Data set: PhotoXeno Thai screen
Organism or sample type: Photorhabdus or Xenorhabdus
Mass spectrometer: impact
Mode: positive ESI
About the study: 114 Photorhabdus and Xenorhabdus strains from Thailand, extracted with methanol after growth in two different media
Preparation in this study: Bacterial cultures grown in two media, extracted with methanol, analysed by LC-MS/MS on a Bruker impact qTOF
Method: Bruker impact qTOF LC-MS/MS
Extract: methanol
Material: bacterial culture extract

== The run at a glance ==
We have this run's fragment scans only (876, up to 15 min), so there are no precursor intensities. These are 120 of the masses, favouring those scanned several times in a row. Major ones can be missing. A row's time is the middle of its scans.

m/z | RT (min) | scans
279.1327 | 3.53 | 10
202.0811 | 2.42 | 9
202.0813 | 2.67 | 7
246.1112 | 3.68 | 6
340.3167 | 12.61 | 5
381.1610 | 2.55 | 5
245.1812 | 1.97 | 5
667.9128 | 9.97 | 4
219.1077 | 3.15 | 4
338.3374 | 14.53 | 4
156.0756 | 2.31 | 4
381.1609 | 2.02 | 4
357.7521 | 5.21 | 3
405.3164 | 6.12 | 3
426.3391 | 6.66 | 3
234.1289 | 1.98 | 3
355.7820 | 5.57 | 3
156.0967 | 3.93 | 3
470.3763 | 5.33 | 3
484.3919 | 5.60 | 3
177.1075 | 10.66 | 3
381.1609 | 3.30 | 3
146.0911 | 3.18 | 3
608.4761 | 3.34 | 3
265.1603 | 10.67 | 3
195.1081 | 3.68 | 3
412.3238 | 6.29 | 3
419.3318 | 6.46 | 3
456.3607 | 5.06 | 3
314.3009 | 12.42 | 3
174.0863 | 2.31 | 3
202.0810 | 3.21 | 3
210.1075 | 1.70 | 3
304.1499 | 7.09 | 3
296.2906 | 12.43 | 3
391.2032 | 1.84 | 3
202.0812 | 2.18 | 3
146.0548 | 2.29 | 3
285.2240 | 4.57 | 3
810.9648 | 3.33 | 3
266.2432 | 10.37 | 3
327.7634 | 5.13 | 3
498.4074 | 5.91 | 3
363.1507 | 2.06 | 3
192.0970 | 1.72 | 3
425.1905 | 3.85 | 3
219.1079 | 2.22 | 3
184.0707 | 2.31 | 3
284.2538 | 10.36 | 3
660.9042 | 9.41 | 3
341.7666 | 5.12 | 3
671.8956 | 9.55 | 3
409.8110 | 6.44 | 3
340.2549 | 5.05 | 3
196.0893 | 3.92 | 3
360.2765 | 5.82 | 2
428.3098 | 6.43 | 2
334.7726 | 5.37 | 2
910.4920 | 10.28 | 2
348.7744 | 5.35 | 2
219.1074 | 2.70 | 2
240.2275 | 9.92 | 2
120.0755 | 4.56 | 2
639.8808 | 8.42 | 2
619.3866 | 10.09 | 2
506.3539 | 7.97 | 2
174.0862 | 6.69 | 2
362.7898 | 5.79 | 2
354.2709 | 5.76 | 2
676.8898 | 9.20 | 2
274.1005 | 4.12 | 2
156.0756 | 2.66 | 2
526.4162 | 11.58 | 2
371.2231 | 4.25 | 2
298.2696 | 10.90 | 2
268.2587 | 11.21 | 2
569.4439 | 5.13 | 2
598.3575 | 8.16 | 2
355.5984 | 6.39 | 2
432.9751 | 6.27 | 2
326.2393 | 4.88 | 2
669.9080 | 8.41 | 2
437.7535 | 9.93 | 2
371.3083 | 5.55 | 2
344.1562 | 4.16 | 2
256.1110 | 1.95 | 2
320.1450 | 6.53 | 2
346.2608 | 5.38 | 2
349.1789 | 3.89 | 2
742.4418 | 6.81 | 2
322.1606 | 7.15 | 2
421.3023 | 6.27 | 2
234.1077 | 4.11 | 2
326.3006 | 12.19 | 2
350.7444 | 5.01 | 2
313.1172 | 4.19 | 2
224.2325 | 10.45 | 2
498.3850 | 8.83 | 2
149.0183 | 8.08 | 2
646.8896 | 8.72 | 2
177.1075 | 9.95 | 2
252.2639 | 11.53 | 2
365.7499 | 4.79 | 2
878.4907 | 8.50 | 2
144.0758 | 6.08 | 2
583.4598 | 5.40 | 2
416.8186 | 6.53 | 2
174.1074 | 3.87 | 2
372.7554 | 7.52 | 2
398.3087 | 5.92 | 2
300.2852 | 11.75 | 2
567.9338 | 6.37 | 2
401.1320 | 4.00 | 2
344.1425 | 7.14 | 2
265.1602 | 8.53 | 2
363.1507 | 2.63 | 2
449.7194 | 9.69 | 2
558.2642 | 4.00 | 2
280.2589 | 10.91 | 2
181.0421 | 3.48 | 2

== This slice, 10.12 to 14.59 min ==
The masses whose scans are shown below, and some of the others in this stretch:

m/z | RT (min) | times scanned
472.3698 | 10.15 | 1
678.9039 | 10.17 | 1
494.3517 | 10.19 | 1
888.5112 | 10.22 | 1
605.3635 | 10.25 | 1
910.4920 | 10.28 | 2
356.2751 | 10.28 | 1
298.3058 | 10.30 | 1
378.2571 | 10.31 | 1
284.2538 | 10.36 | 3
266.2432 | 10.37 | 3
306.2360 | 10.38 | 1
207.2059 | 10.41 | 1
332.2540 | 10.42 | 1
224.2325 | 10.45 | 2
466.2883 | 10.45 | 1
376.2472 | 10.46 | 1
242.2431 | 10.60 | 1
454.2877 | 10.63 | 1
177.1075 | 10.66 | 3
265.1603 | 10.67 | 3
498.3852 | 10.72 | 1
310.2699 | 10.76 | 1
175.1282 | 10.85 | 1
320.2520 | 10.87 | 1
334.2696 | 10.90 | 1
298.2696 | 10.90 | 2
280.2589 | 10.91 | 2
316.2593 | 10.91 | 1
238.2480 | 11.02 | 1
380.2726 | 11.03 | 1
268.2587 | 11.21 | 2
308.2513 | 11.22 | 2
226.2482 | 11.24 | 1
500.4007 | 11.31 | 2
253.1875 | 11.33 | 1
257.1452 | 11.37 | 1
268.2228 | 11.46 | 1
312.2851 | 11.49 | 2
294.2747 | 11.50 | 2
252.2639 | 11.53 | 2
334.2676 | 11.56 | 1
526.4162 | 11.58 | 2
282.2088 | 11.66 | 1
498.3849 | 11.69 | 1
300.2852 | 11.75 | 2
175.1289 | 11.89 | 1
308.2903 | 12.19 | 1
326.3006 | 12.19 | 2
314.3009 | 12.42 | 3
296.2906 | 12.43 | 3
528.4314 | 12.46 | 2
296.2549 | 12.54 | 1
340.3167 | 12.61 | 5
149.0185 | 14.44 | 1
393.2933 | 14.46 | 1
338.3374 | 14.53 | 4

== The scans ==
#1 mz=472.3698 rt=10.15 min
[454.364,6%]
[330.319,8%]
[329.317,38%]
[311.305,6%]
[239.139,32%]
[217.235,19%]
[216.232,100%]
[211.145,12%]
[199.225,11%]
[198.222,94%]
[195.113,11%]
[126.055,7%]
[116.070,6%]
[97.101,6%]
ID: By mass alone: 116.070 C5H10NO2+, 97.101 C7H13+. Formula candidates: C25H50N3O5+ 0.12.

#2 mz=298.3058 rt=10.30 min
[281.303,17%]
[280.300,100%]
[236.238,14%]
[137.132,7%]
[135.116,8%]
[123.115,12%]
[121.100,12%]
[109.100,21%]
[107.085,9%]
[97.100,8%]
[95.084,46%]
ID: Ion formula probably C19H40NO+. A better scan would help confirm this. (p = 0.75).
Annotated peaks:
- 280.300 C19H38N+ loss of H2O
- 236.238 C16H30N+
- 137.132 C10H17+
- 135.116 C10H15+
- 123.115 C9H15+
- 121.100 C9H13+
- 109.100 C8H13+
- 107.085 C8H11+
- 97.100 C7H13+
- 95.084 C7H11+

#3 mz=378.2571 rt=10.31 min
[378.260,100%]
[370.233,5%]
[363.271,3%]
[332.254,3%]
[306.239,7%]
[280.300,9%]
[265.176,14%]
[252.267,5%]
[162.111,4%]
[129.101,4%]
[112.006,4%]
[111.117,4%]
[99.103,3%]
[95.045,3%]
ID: Ion formula probably C20H37NNaO4+. This ion alone may not settle the call.

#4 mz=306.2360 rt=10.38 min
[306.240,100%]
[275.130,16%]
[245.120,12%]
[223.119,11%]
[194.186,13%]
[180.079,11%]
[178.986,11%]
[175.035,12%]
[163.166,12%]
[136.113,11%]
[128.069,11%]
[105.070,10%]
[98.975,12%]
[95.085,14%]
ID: Ion formula probably C17H33NNaO2+. This ion alone may not settle the call.

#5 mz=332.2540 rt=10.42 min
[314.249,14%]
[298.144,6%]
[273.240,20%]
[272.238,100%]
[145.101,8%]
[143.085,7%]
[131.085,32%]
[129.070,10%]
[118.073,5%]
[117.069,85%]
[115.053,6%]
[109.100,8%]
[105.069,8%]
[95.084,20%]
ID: Ion C21H34NO2+, likely [M+H]+ of C21H33NO2; structure open. (p = 0.74).
Annotated peaks:
- 314.249 C21H32NO+ loss of H2O
- 272.238 C19H30N+ loss of C2H4O2
- 145.101 C11H13+ loss of C10H21NO2
- 143.085 C11H11+ loss of C10H23NO2
- 131.085 C10H11+
- 129.070 C10H9+
- 117.069 C9H9+
- 115.053 C9H7+
- 109.100 C8H13+
- 105.069 C8H9+
- 95.084 C7H11+

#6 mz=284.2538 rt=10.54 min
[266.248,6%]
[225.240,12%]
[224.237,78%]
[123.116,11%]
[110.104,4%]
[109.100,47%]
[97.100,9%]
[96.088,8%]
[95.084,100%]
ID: By mass alone: 97.100 C7H13+. Formula candidates: C17H34NO2+ 0.22.

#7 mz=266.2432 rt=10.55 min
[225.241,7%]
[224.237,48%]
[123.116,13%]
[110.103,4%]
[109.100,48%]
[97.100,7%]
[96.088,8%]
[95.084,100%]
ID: Ion formula probably C17H32NO+. A better scan would help confirm this. (p = 0.84).
Annotated peaks:
- 224.237 C15H30N+ loss of C2H2O
- 123.116 C9H15+ loss of C8H17NO
- 109.100 C8H13+ loss of C9H19NO
- 97.100 C7H13+ loss of C10H19NO
- 95.084 C7H11+ loss of C10H21NO

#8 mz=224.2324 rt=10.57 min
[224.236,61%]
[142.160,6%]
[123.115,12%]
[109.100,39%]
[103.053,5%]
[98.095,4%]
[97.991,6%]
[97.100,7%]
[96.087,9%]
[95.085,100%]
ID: Not annotated.

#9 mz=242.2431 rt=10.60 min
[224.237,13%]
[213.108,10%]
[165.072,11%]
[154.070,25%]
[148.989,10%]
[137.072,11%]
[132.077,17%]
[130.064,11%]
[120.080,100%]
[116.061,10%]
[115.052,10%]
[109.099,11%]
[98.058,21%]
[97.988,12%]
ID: Ion formula probably C15H32NO+. This ion alone may not settle the call.

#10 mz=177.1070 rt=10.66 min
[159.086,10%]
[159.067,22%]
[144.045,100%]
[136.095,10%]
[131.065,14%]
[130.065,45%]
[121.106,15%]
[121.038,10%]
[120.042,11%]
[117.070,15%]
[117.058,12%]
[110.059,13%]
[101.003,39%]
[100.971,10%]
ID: Losses from the precursor: C2H6O to 131.065.

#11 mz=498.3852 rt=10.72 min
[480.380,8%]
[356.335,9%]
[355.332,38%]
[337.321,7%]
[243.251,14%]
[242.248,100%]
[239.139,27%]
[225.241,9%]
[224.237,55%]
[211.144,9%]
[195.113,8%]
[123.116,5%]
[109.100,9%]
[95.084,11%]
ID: Formula candidates: C27H52N3O5+ 0.13.

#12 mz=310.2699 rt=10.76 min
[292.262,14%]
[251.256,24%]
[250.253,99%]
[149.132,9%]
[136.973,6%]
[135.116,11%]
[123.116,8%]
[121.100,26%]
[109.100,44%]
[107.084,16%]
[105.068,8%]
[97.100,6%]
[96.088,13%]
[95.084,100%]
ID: Ion formula probably C19H36NO2+. (p = 0.73).
Annotated peaks:
- 292.262 C19H34NO+ loss of H2O
- 250.253 C17H32N+ loss of C2H4O2
- 149.132 C11H17+ loss of C8H19NO2
- 135.116 C10H15+ loss of C9H21NO2
- 123.116 C9H15+ loss of C10H21NO2
- 121.100 C9H13+ loss of C10H23NO2
- 109.100 C8H13+
- 107.084 C8H11+
- 105.068 C8H9+
- 97.100 C7H13+
- 95.084 C7H11+

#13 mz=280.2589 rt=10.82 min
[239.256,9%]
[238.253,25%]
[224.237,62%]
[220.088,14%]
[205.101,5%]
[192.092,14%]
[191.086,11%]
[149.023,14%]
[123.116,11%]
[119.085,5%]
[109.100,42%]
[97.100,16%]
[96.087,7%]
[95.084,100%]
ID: Ion formula probably C18H34NO+. A better scan would help confirm this. (p = 0.61).
Annotated peaks:
- 238.253 C16H32N+ loss of C2H2O
- 224.237 C15H30N+ loss of C3H4O
- 123.116 C9H15+ loss of C9H19NO
- 119.085 C9H11+
- 109.100 C8H13+ loss of C10H21NO
- 97.100 C7H13+ loss of C11H21NO
- 95.084 C7H11+ loss of C11H23NO

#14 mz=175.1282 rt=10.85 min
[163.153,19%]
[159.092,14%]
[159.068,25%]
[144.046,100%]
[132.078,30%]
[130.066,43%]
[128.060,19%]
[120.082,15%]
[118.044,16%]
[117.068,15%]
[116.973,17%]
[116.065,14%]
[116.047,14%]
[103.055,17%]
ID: Not annotated.

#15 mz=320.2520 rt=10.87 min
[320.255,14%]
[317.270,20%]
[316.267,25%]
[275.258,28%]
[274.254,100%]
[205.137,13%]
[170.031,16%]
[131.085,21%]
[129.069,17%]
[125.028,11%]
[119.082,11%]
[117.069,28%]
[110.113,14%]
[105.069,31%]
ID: Ion formula probably C18H35NNaO2+. This ion alone may not settle the call. Some main peaks are unassigned, so the spectrum may be mixed.

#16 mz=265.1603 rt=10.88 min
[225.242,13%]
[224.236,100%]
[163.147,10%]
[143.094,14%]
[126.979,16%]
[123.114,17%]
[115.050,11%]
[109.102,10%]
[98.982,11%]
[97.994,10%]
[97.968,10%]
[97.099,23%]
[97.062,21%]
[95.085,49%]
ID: By mass alone: 109.102 C8H13+, 97.099 C7H13+.

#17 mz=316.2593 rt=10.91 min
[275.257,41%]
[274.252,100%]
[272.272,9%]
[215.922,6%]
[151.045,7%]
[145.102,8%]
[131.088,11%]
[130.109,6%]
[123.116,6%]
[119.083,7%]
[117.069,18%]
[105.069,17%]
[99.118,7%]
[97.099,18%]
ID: Ion formula probably C21H34NO+. (p = 0.58).
Annotated peaks:
- 274.252 C19H32N+ loss of C2H2O
- 145.102 C11H13+ loss of C10H21NO
- 123.116 C9H15+ loss of C12H19NO
- 119.083 C9H11+ loss of C12H23NO
- 117.069 C9H9+ loss of C12H25NO
- 105.069 C8H9+
- 97.099 C7H13+

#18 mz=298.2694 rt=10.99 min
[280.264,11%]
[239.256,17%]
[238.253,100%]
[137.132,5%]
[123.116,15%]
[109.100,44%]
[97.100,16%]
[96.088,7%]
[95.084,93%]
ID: Ion C18H36NO2+, likely [M+H]+ of C18H35NO2; structure open. (p = 0.73).
Annotated peaks:
- 280.264 C18H34NO+ loss of H2O
- 238.253 C16H32N+ loss of C2H4O2
- 137.132 C10H17+ loss of C8H19NO2
- 123.116 C9H15+ loss of C9H21NO2
- 109.100 C8H13+ loss of C10H23NO2
- 97.100 C7H13+
- 95.084 C7H11+
Chance of each structure for C18H35NO2 [M+H]+:
- CC(=O)NCCCCCCCC=CCCCCCCCO (in silico) 0.12
- C=CCCCCCCCCCCCC(O)C(C)NC(C)=O (in silico) 0.03
- not listed 0.85

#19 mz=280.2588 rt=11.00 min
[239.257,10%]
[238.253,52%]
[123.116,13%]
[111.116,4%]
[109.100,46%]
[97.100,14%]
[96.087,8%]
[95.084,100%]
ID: Elutes with scan 18, and together they fit one molecule, C18H35NO2, as [M+H]+ there and [M+H-H2O]+ here. That would make the ion C18H34NO+.
Annotated peaks:
- 238.253 C16H32N+ loss of C2H2O
- 123.116 C9H15+ loss of C9H19NO
- 111.116 C8H15+ loss of C10H19NO
- 109.100 C8H13+ loss of C10H21NO
- 97.100 C7H13+ loss of C11H21NO
- 95.084 C7H11+ loss of C11H23NO

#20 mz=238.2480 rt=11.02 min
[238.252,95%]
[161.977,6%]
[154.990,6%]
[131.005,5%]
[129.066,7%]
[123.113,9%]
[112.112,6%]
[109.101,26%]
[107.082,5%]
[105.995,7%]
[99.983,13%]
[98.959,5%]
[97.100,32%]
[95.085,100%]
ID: Unknown.

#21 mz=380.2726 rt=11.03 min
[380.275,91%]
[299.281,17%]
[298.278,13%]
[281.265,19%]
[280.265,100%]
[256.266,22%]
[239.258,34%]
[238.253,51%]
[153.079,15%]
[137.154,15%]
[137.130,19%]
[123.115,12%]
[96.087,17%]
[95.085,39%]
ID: Losses from the precursor: C2H8NO4P to 239.258.

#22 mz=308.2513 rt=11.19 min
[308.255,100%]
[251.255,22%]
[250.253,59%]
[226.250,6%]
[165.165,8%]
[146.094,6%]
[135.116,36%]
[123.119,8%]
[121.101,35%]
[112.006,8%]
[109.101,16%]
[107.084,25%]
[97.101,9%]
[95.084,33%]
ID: Ion formula probably C17H35NNaO2+. This ion alone may not settle the call. (p = 0.72).
Annotated peaks:
- 308.255 C17H35NNaO2+ (precursor)
- 250.253 C17H32N+
- 226.250 C15H32N+ loss of C2H3NaO2
- 165.165 C12H21+
- 135.116 C10H15+
- 121.101 C9H13+
- 109.101 C8H13+
- 97.101 C7H13+

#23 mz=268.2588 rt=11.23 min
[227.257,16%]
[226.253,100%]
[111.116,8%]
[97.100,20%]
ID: Composition C17H34NO+; not identified further. (p = 0.98).
Annotated peaks:
- 226.253 C15H32N+ loss of C2H2O
- 111.116 C8H15+ loss of C9H19NO
- 97.100 C7H13+ loss of C10H21NO
Chance of each structure for C17H33NO [M+H]+:
- CCCCC=CCCCCCCCCCNC(C)=O (in silico) 0.10
- not listed 0.90

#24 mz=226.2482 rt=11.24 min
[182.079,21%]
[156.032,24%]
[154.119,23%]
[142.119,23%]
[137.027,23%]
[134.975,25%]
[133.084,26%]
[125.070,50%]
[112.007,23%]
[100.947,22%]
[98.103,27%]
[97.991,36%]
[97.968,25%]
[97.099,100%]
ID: Unassigned.

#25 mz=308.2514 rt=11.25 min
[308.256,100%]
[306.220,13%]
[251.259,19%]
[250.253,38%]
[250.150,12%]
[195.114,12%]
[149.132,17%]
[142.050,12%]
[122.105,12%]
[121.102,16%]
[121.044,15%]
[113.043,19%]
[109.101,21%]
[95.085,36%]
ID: Not annotated.

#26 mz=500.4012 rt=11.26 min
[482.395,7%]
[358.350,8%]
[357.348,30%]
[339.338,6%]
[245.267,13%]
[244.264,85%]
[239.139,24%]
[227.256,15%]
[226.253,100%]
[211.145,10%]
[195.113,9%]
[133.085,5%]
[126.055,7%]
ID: Ion formula probably C27H54N3O5+. (p = 0.61).
Annotated peaks:
- 482.395 C27H52N3O4+ loss of H2O
- 339.338 C21H43N2O+ loss of C6H11NO4
- 244.264 C15H34NO+
- 226.253 C15H32N+
- 195.113 C10H15N2O2+
- 126.055 C6H8NO2+

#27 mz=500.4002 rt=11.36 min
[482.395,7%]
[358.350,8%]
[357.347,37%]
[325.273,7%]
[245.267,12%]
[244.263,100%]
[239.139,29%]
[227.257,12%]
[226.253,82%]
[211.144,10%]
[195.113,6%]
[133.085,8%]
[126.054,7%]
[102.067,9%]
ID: Ion formula probably C27H54N3O5+. (p = 0.61).
Annotated peaks:
- 482.395 C27H52N3O4+ loss of H2O
- 325.273 C20H37O3+ loss of C7H17N3O2
- 244.263 C15H34NO+
- 226.253 C15H32N+
- 211.144 C11H19N2O2+
- 126.054 C6H8NO2+
- 102.067 C3H8N3O+

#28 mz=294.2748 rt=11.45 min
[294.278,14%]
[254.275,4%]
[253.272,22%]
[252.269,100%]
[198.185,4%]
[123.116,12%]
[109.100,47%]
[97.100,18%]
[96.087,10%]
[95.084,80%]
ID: By mass alone: 97.100 C7H13+. Formula candidates: C19H36NO+ 0.43.

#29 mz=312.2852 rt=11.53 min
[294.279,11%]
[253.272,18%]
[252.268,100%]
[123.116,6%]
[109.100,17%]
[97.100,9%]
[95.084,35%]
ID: Ion formula probably C19H38NO2+. A better scan would help confirm this. (p = 0.65).
Annotated peaks:
- 294.279 C19H36NO+ loss of H2O
- 252.268 C17H34N+ loss of C2H4O2
- 123.116 C9H15+ loss of C10H23NO2
- 109.100 C8H13+
- 97.100 C7H13+
- 95.084 C7H11+

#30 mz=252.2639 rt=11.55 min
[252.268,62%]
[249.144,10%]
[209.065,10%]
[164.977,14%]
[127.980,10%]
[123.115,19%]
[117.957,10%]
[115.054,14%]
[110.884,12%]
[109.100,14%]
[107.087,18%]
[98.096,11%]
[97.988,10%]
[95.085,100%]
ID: Ion C17H34N+, likely [M+H]+ of C17H33N; structure open. A better scan would help confirm this. (p = 0.73).
Annotated peaks:
- 252.268 C17H34N+ (precursor)
- 123.115 C9H15+ loss of C8H19N
- 109.100 C8H13+ loss of C9H21N
- 98.096 C6H12N+ loss of C11H22
- 95.085 C7H11+ loss of C10H23N

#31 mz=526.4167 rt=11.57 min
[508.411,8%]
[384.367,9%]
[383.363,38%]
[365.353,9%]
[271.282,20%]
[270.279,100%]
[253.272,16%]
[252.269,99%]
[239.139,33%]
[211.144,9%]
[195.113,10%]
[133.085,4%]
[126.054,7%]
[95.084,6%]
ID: Formula candidates: C29H56N3O5+ 0.10.

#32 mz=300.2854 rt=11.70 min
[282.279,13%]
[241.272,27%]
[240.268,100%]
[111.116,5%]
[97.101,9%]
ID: Composition C18H38NO2+; not identified further. A better scan would help confirm this. (p = 0.90).
Annotated peaks:
- 282.279 C18H36NO+ loss of H2O
- 240.268 C16H34N+ loss of C2H4O2
- 111.116 C8H15+ loss of C10H23NO2
- 97.101 C7H13+
Chance of each structure for C18H37NO2 [M+H]+:
- N-(16-hydroxyhexadecyl)acetamide, CC(=O)NCCCCCCCCCCCCCCCCO 0.08
- 3-dehydro-sphinganine, CCCCCCCCCCCCCCCC(=O)C(N)CO 0.03
- not listed 0.89

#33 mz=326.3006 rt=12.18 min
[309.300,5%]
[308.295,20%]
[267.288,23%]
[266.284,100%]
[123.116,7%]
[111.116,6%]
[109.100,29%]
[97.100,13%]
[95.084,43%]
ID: Ion formula probably C20H40NO2+. (p = 0.79).
Annotated peaks:
- 308.295 C20H38NO+ loss of H2O
- 266.284 C18H36N+ loss of C2H4O2
- 123.116 C9H15+
- 111.116 C8H15+
- 109.100 C8H13+
- 97.100 C7H13+
- 95.084 C7H11+

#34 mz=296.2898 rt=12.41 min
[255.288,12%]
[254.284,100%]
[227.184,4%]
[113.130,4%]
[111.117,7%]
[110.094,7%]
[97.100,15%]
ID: Ion formula probably C19H38NO+. This ion alone may not settle the call. (p = 0.61).
Annotated peaks:
- 254.284 C17H36N+ loss of C2H2O
- 113.130 C8H17+ loss of C11H21NO
- 111.117 C8H15+ loss of C11H23NO
- 97.100 C7H13+ loss of C12H25NO

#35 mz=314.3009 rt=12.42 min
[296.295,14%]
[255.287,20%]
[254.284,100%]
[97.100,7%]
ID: Ion C19H40NO2+, likely [M+H]+ of C19H39NO2; structure open. (p = 0.99). Likely class: Carboxylic acids and derivatives.
Annotated peaks:
- 296.295 C19H38NO+ loss of H2O
- 254.284 C17H36N+ loss of C2H4O2
- 97.100 C7H13+
Chance of each structure for C19H39NO2 [M+H]+:
- CCCCCCCCCCCCCCC(O)C(C)NC(C)=O (in silico) 0.10
- not listed 0.90

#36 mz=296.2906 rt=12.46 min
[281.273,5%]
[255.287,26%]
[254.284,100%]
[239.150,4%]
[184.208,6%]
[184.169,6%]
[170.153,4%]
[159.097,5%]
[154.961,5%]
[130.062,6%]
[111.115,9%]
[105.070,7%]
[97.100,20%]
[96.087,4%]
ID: Comes out with scan 35, and the two masses fit one molecule, C19H39NO2, as [M+H]+ there and [M+H-H2O]+ here. The ion is then C19H38NO+.
Annotated peaks:
- 254.284 C17H36N+ loss of C2H2O
- 184.169 C11H22NO+ loss of C8H16
- 170.153 C10H20NO+ loss of C9H18
- 111.115 C8H15+ loss of C11H23NO
- 105.070 C8H9+
- 97.100 C7H13+ loss of C12H25NO

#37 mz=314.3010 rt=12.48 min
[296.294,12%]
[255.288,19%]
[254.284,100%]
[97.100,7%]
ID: Ion C19H40NO2+, likely [M+H]+ of C19H39NO2; structure open. (p = 0.99). Likely class: Carboxylic acids and derivatives.
Annotated peaks:
- 296.294 C19H38NO+ loss of H2O
- 254.284 C17H36N+ loss of C2H4O2
- 97.100 C7H13+
Chance of each structure for C19H39NO2 [M+H]+:
- CCCCCCCCCCCCCCC(O)C(C)NC(C)=O (in silico) 0.10
- not listed 0.90

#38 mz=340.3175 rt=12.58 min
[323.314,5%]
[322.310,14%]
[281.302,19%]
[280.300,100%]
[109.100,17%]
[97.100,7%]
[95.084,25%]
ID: Ion C21H42NO2+, likely [M+H]+ of C21H41NO2; structure open. (p = 0.97).
Annotated peaks:
- 322.310 C21H40NO+ loss of H2O
- 280.300 C19H38N+ loss of C2H4O2
- 109.100 C8H13+
- 97.100 C7H13+
- 95.084 C7H11+

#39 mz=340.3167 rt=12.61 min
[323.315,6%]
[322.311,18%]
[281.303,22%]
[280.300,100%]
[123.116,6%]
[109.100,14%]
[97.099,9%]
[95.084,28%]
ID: Ion C21H42NO2+, likely [M+H]+ of C21H41NO2; structure open. (p = 0.97).
Annotated peaks:
- 322.311 C21H40NO+ loss of H2O
- 280.300 C19H38N+ loss of C2H4O2
- 123.116 C9H15+
- 109.100 C8H13+
- 97.099 C7H13+
- 95.084 C7H11+

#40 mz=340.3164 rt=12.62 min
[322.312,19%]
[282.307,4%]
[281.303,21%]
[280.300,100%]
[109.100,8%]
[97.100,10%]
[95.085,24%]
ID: Ion C21H42NO2+, likely [M+H]+ of C21H41NO2; structure open. (p = 0.97).
Annotated peaks:
- 322.312 C21H40NO+ loss of H2O
- 280.300 C19H38N+ loss of C2H4O2
- 109.100 C8H13+
- 97.100 C7H13+
- 95.085 C7H11+

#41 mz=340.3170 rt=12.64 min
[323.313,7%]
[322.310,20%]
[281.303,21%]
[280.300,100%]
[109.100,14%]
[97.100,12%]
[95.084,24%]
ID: Ion C21H42NO2+, likely [M+H]+ of C21H41NO2; structure open. (p = 0.97).
Annotated peaks:
- 322.310 C21H40NO+ loss of H2O
- 280.300 C19H38N+ loss of C2H4O2
- 109.100 C8H13+
- 97.100 C7H13+
- 95.084 C7H11+

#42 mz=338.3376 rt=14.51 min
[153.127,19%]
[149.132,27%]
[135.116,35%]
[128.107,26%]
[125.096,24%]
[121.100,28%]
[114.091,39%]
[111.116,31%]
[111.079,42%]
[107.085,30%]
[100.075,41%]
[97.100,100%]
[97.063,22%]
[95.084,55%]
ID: A weak lead: FA 22:1 amide, C22H43NO, [M+H]+. (p = 0.50).
Annotated peaks:
- 153.127 C10H17O+ loss of C12H27N
- 149.132 C11H17+
- 135.116 C10H15+
- 128.107 C7H14NO+
- 125.096 C8H13O+
- 121.100 C9H13+
- 114.091 C6H12NO+
- 111.116 C8H15+
- 111.079 C7H11O+
- 107.085 C8H11+
- 100.075 C5H10NO+
- 97.100 C7H13+
- 97.063 C6H9O+
- 95.084 C7H11+

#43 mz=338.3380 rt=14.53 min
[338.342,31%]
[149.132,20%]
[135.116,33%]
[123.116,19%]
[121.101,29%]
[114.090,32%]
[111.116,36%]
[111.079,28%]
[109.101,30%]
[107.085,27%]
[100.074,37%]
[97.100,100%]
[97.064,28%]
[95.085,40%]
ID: A weak lead: FA 22:1 amide, C22H43NO, [M+H]+. (p = 0.51).
Annotated peaks:
- 338.342 C22H44NO+ (precursor)
- 149.132 C11H17+
- 135.116 C10H15+
- 123.116 C9H15+
- 121.101 C9H13+
- 114.090 C6H12NO+
- 111.116 C8H15+
- 111.079 C7H11O+
- 109.101 C8H13+
- 107.085 C8H11+
- 100.074 C5H10NO+
- 97.100 C7H13+
- 97.064 C6H9O+
- 95.085 C7H11+

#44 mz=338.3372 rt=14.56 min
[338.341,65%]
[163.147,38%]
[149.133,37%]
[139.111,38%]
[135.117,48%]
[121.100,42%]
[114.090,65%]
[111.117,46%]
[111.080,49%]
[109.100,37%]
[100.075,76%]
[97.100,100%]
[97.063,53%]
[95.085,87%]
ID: A weak lead: FA 22:1 amide, C22H43NO, [M+H]+. (p = 0.50).
Annotated peaks:
- 338.341 C22H44NO+ (precursor)
- 163.147 C12H19+
- 149.133 C11H17+
- 139.111 C9H15O+ loss of C13H29N
- 135.117 C10H15+
- 121.100 C9H13+
- 114.090 C6H12NO+
- 111.117 C8H15+
- 111.080 C7H11O+
- 109.100 C8H13+
- 100.075 C5H10NO+
- 97.100 C7H13+
- 97.063 C6H9O+
- 95.085 C7H11+

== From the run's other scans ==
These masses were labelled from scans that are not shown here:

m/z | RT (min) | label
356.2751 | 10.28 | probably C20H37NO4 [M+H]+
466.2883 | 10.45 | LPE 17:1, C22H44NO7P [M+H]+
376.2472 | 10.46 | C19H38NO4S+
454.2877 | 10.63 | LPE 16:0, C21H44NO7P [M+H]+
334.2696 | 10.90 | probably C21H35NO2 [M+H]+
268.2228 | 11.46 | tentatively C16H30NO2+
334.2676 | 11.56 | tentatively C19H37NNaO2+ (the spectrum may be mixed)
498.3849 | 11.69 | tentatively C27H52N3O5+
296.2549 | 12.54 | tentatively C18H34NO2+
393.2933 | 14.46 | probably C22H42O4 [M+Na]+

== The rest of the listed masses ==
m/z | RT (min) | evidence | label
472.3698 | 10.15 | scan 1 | unknown
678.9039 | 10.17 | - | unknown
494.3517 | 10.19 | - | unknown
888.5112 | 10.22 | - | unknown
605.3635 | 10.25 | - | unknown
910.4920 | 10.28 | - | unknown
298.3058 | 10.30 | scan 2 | tentatively C19H40NO+
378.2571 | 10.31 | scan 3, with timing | probably [M+Na]+ of the molecule that gives 356.2751 (C20H37NO4)
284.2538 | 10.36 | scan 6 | unknown
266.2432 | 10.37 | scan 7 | tentatively C17H32NO+
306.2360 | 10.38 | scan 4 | tentatively C17H33NNaO2+
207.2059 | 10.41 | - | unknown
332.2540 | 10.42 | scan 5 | probably C21H33NO2 [M+H]+
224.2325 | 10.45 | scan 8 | unknown
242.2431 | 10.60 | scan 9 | tentatively C15H32NO+
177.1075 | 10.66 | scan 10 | unknown
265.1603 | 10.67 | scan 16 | unknown
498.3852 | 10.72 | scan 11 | unknown
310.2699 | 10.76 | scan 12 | tentatively C19H36NO2+
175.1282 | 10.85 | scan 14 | unknown
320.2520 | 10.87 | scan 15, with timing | probably [M+Na]+ of the molecule that gives 298.2696 (C18H35NO2)
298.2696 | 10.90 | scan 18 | probably C18H35NO2 [M+H]+
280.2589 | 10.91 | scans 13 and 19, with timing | probably [M+H-H2O]+ of the molecule that gives 298.2696 (C18H35NO2)
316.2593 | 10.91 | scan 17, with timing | probably [M+H-H2O]+ of the molecule that gives 334.2696 (C21H35NO2)
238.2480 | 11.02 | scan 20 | unknown
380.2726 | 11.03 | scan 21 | unknown
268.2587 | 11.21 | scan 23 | C17H34NO+
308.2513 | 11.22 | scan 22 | tentatively C17H35NNaO2+
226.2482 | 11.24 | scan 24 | unknown
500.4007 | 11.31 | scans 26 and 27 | tentatively C27H54N3O5+
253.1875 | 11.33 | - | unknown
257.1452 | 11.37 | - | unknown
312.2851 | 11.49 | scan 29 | tentatively C19H38NO2+
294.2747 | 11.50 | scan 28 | unknown
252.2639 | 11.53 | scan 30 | probably C17H33N [M+H]+
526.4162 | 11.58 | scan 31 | unknown
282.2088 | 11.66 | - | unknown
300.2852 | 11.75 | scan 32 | probably C18H38NO2+
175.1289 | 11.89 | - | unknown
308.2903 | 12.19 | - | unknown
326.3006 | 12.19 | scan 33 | tentatively C20H40NO2+
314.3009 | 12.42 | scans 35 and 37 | probably C19H39NO2 [M+H]+
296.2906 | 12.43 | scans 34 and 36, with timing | probably [M+H-H2O]+ of the molecule that gives 314.3009 (C19H39NO2)
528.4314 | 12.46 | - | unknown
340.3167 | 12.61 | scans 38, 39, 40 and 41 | probably C21H41NO2 [M+H]+
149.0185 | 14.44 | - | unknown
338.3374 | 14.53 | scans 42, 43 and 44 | tentatively FA 22:1 amide, C22H43NO [M+H]+, usually a lab contaminant

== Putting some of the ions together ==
- At 10.28 min, 2 masses probably come from one molecule, C20H37NO4: 356.2751 [M+H]+ and 378.2571 [M+Na]+.
- At 10.90 min, 2 masses probably come from one molecule, C21H35NO2: 334.2696 [M+H]+ and 316.2593 [M+H-H2O]+.
- At 10.90 min, 3 masses probably come from one molecule, C18H35NO2: 298.2696 [M+H]+, 320.2520 [M+Na]+ and 280.2589 [M+H-H2O]+.
- At 12.42 min, 2 masses probably come from one molecule, C19H39NO2: 314.3009 [M+H]+ and 296.2906 [M+H-H2O]+.